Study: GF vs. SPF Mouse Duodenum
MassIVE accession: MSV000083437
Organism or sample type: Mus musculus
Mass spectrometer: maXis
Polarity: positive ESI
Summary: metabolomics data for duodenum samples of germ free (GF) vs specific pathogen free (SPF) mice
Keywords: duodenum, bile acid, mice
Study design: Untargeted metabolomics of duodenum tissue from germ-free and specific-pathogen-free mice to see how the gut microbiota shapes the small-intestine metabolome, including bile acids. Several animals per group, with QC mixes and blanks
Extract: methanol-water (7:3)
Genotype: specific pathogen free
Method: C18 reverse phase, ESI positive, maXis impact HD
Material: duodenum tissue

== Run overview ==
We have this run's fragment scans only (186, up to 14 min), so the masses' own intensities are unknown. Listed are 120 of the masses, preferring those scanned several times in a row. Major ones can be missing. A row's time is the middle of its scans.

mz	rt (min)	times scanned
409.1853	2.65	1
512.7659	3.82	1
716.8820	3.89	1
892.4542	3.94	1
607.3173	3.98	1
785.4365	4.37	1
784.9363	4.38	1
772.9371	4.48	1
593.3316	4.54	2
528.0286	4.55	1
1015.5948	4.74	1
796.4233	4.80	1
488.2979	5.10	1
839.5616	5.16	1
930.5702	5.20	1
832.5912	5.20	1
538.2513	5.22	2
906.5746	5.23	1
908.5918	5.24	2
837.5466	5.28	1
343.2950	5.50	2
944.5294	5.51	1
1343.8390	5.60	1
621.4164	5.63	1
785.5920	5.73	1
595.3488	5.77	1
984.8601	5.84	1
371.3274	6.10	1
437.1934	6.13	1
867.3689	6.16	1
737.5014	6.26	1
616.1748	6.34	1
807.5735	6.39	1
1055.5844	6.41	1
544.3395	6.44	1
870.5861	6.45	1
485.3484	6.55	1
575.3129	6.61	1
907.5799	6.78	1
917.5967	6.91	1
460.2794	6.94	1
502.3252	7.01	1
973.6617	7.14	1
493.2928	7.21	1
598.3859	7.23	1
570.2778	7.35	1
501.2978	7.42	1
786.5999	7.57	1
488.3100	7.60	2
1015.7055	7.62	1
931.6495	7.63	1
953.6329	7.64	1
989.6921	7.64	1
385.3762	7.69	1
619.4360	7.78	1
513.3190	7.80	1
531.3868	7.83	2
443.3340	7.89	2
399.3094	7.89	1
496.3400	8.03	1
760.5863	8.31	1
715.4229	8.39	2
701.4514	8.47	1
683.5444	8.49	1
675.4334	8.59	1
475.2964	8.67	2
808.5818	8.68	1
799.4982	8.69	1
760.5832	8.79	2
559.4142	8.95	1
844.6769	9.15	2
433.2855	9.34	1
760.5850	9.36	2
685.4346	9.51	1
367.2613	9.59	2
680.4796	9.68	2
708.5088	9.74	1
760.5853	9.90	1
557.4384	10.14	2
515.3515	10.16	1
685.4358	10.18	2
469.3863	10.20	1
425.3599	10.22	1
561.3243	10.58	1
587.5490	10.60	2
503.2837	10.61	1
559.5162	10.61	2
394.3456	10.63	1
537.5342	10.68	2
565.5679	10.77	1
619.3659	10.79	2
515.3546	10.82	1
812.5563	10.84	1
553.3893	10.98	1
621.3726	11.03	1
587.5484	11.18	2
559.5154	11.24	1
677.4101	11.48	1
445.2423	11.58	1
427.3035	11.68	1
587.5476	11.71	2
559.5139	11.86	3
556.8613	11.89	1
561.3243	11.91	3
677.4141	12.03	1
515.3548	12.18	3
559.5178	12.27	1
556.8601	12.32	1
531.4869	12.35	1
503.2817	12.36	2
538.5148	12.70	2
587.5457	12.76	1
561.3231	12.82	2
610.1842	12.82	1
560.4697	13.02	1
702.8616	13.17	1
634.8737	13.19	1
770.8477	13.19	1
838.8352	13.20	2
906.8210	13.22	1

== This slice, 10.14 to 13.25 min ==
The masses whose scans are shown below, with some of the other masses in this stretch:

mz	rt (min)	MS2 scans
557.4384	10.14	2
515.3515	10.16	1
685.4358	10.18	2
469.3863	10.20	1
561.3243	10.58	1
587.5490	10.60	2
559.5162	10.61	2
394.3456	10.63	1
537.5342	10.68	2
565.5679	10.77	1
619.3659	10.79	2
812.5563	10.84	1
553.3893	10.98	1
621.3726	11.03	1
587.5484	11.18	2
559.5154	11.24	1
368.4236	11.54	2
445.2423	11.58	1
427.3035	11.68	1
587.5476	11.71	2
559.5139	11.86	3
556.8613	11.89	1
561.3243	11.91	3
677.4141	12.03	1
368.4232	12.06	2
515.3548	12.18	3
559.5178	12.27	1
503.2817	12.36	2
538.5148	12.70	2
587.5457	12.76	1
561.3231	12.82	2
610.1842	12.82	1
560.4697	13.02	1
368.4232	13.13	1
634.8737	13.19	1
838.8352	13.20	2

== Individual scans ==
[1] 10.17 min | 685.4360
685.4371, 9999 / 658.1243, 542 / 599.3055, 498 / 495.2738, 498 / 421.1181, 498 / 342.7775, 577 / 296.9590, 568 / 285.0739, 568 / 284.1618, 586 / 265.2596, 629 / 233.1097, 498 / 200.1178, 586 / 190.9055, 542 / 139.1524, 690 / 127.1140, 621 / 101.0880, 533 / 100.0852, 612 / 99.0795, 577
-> Composition C42H63NaO4P+; not identified further. This ion alone may not settle the call.

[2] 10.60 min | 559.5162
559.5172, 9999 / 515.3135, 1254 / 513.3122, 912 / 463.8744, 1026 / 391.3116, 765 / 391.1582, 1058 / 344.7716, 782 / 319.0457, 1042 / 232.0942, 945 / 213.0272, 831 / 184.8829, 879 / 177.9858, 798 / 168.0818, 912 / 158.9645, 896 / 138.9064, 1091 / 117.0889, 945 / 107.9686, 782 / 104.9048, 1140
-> Best ion formula, uncertain: C34H68N2NaO2+. This ion alone may not settle the call.

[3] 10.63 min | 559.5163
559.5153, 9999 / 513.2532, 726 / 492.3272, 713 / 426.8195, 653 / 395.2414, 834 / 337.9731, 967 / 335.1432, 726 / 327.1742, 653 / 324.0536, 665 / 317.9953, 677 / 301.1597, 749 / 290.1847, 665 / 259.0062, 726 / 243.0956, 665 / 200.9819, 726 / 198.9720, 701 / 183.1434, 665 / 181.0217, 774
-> Best ion formula, uncertain: C34H68N2NaO2+. This ion alone may not settle the call.

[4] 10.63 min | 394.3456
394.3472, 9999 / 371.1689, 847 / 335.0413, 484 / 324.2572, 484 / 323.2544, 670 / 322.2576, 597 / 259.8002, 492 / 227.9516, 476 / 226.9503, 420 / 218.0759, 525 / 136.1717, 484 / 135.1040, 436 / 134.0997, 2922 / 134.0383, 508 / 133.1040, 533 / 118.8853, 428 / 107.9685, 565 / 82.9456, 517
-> Best ion formula, uncertain: C28H44N+. A better scan would help confirm this.

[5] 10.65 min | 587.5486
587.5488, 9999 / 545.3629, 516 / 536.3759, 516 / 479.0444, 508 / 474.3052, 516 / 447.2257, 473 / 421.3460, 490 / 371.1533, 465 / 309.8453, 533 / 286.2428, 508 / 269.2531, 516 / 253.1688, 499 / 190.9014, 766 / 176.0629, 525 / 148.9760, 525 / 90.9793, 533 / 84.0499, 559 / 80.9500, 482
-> Best ion formula, uncertain: C36H72N2NaO2+. This ion alone may not settle the call.

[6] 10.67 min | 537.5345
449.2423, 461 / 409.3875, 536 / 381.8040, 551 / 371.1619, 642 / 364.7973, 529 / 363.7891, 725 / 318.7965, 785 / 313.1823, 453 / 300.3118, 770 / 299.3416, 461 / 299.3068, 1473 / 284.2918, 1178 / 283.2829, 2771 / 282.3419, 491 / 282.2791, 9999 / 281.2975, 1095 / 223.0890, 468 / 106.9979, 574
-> C34H69N2O2+; most likely C34H68N2O2 as [M+H]+. No structure assigned. Estimated probability 0.78. Class: Fatty Acyls.
Candidates for C34H68N2O2 [M+H]+, with the chance of each:
N-[2-(hexadecanoylamino)ethyl]hexadecanamide, CCCCCCCCCCCCCCCC(=O)NCCNC(=O)CCCCCCCCCCCCCCC 20%
2-hexyl-N-[2-(2-hexyldecanoylamino)ethyl]decanamide, CCCCCCCCC(CCCCCC)C(=O)NCCNC(=O)C(CCCCCC)CCCCCCCC 4%
not listed 76%
Peak formulas, by exact mass:
282.2791 C18H36NO+
299.3068 C18H39N2O+
299.3416 C19H43N2+

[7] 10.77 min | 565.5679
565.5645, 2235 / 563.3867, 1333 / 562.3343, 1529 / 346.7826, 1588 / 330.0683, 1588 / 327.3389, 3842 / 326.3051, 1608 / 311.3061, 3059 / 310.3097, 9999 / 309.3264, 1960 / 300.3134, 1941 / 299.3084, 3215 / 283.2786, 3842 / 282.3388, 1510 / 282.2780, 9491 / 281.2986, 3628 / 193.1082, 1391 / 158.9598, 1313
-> Best ion formula, uncertain: C36H73N2O2+.

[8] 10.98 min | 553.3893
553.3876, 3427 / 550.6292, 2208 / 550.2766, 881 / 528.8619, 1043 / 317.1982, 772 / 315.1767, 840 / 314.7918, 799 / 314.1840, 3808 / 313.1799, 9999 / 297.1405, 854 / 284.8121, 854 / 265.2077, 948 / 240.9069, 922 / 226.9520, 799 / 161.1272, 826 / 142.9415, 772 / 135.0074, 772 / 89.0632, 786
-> Best ion formula, uncertain: C30H58NaO5S+. A better scan would help confirm this. Estimated probability 0.69.
Candidates for C30H58O5S [M+Na]+, with the chance of each:
Didodecyl 3,3'-sulphinylbispropionate, CCCCCCCCCCCCOC(=O)CC[S+]([O-])CCC(=O)OCCCCCCCCCCCC 24%
not listed 76%
Peak formulas, by exact mass:
142.9415 C2NaO4S+
313.1799 C15H30NaO3S+
553.3876 precursor

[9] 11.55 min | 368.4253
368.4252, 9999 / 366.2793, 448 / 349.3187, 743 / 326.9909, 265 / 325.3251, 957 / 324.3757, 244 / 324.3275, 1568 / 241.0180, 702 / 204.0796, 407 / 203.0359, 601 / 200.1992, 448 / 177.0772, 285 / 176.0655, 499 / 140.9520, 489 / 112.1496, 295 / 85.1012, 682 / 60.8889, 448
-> Best ion formula, uncertain: C25H54N+. A better scan would help confirm this.

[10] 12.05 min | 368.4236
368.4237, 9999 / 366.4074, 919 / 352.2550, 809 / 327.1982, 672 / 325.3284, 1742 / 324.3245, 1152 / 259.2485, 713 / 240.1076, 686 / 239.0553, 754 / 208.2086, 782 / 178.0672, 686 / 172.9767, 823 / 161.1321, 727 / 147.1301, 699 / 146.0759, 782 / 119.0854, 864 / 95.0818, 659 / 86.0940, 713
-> By mass alone: 161.1321 C12H17+, 119.0854 C9H11+.

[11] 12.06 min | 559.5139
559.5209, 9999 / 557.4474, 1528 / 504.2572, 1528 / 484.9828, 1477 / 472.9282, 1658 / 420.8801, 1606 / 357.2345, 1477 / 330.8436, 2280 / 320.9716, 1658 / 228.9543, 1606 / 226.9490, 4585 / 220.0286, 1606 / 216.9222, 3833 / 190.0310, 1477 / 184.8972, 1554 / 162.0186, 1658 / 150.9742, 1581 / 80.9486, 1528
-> Likely inorganic or metal-containing ion. Estimated probability 0.65.

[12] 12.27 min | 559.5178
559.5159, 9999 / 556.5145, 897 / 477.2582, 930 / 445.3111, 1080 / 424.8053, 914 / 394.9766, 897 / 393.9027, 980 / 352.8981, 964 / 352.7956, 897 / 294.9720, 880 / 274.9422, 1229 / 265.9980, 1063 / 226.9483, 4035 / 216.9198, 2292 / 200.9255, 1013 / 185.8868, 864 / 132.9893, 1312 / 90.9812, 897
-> Likely inorganic or metal-containing ion. Estimated probability 0.65.

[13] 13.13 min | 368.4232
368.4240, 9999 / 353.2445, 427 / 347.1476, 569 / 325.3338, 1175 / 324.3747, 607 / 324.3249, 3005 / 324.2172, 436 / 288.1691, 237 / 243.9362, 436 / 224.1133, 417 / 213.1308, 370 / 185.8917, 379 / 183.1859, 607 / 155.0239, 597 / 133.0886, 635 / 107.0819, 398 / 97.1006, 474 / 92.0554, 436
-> By mass alone: 107.0819 C3H11N2O2+, 97.1006 C7H13+.

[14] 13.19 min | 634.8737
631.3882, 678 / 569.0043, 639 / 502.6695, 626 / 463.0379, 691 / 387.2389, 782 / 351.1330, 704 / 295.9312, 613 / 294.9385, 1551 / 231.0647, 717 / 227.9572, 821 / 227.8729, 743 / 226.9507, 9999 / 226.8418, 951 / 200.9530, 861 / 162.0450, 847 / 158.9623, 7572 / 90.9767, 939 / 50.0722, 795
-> Likely salt cluster ion. Estimated probability 0.65.

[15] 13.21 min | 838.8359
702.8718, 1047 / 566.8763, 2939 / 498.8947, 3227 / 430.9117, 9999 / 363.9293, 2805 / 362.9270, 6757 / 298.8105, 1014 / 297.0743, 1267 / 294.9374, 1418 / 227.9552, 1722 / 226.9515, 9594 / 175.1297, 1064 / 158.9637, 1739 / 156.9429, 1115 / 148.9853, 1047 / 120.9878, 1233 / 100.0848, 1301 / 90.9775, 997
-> Likely salt cluster ion. A better scan would help confirm this. Estimated probability 0.91.

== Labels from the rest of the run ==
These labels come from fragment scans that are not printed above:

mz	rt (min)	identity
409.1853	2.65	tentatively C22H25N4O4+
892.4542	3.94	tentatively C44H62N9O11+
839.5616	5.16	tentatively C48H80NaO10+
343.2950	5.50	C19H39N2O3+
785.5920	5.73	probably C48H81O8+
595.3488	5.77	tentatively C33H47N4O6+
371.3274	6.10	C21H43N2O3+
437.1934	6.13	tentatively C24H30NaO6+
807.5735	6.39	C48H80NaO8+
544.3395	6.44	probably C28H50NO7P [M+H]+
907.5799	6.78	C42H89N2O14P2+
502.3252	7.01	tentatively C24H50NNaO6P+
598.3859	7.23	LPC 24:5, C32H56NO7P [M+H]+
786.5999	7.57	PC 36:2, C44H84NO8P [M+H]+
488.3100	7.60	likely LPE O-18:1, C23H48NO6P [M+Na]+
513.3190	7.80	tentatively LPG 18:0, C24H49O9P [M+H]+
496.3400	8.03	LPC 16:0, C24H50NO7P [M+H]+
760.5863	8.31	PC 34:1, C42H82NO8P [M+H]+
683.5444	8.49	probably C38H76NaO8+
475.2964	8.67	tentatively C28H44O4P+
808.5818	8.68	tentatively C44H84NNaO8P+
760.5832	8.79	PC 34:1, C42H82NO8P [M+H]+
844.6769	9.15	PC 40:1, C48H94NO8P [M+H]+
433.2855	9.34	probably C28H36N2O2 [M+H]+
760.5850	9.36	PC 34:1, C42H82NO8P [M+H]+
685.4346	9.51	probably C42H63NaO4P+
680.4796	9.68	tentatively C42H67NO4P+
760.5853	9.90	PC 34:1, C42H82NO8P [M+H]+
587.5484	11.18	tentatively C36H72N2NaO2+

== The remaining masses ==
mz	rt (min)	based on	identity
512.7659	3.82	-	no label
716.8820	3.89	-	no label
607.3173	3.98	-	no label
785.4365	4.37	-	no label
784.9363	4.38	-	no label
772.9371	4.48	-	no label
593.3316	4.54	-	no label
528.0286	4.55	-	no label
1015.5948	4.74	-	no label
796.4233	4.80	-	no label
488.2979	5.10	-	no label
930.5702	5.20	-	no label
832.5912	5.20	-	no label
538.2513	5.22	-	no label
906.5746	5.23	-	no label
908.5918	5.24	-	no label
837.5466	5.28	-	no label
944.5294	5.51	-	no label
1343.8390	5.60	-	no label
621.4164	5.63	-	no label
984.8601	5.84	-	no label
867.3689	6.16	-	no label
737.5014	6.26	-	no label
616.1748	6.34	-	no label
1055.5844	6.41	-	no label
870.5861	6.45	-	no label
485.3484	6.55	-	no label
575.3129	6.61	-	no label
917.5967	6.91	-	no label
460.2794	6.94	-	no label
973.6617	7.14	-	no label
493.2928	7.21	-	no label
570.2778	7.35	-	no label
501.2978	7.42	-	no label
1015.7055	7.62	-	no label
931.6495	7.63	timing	probably [2M+H]+ of the molecule that gives 488.3100 (likely LPE O-18:1)
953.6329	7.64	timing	probably [2M+Na]+ of the molecule that gives 488.3100 (likely LPE O-18:1)
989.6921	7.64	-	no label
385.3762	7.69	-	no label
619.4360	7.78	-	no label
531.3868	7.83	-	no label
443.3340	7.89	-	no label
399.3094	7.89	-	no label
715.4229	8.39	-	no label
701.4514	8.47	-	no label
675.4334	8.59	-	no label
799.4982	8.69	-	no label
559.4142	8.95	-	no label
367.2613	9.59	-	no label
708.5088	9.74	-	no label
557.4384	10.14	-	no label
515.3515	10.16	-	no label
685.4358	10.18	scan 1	probably C42H63NaO4P+
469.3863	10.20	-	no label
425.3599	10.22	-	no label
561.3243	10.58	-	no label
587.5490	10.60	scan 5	tentatively C36H72N2NaO2+
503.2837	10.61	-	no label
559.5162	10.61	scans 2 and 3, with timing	probably [M+Na]+ of the molecule that gives 537.5342 (C34H68N2O2)
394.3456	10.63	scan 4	tentatively C28H44N+
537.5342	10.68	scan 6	probably C34H68N2O2 [M+H]+
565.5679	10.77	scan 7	tentatively C36H73N2O2+
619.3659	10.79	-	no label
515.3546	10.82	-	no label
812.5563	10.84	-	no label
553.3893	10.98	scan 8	tentatively C30H58NaO5S+
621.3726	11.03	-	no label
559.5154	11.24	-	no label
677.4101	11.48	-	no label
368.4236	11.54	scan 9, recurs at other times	tentatively C25H54N+ (perhaps background, or a peak's tail)
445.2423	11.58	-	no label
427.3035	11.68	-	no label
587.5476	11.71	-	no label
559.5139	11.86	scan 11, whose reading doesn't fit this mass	no label
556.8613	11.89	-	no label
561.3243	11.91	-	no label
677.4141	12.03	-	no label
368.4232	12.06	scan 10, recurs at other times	no label (perhaps background, or a peak's tail)
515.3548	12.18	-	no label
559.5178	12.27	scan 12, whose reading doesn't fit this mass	no label
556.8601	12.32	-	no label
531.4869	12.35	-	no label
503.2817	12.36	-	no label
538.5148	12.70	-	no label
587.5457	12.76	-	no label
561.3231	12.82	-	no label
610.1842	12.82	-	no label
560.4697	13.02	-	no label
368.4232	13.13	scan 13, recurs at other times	no label (perhaps background, or a peak's tail)
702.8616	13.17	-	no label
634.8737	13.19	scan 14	probably a salt cluster ion
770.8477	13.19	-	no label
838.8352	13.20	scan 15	probably a salt cluster ion
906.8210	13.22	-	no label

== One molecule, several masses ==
- At 7.60 min, 3 masses probably come from one molecule, likely LPE O-18:1 (C23H48NO6P): 488.3100 [M+Na]+, 931.6495 [2M+H]+ and 953.6329 [2M+Na]+.
- At 10.68 min, 2 masses probably come from one molecule, C34H68N2O2: 537.5342 [M+H]+ and 559.5162 [M+Na]+.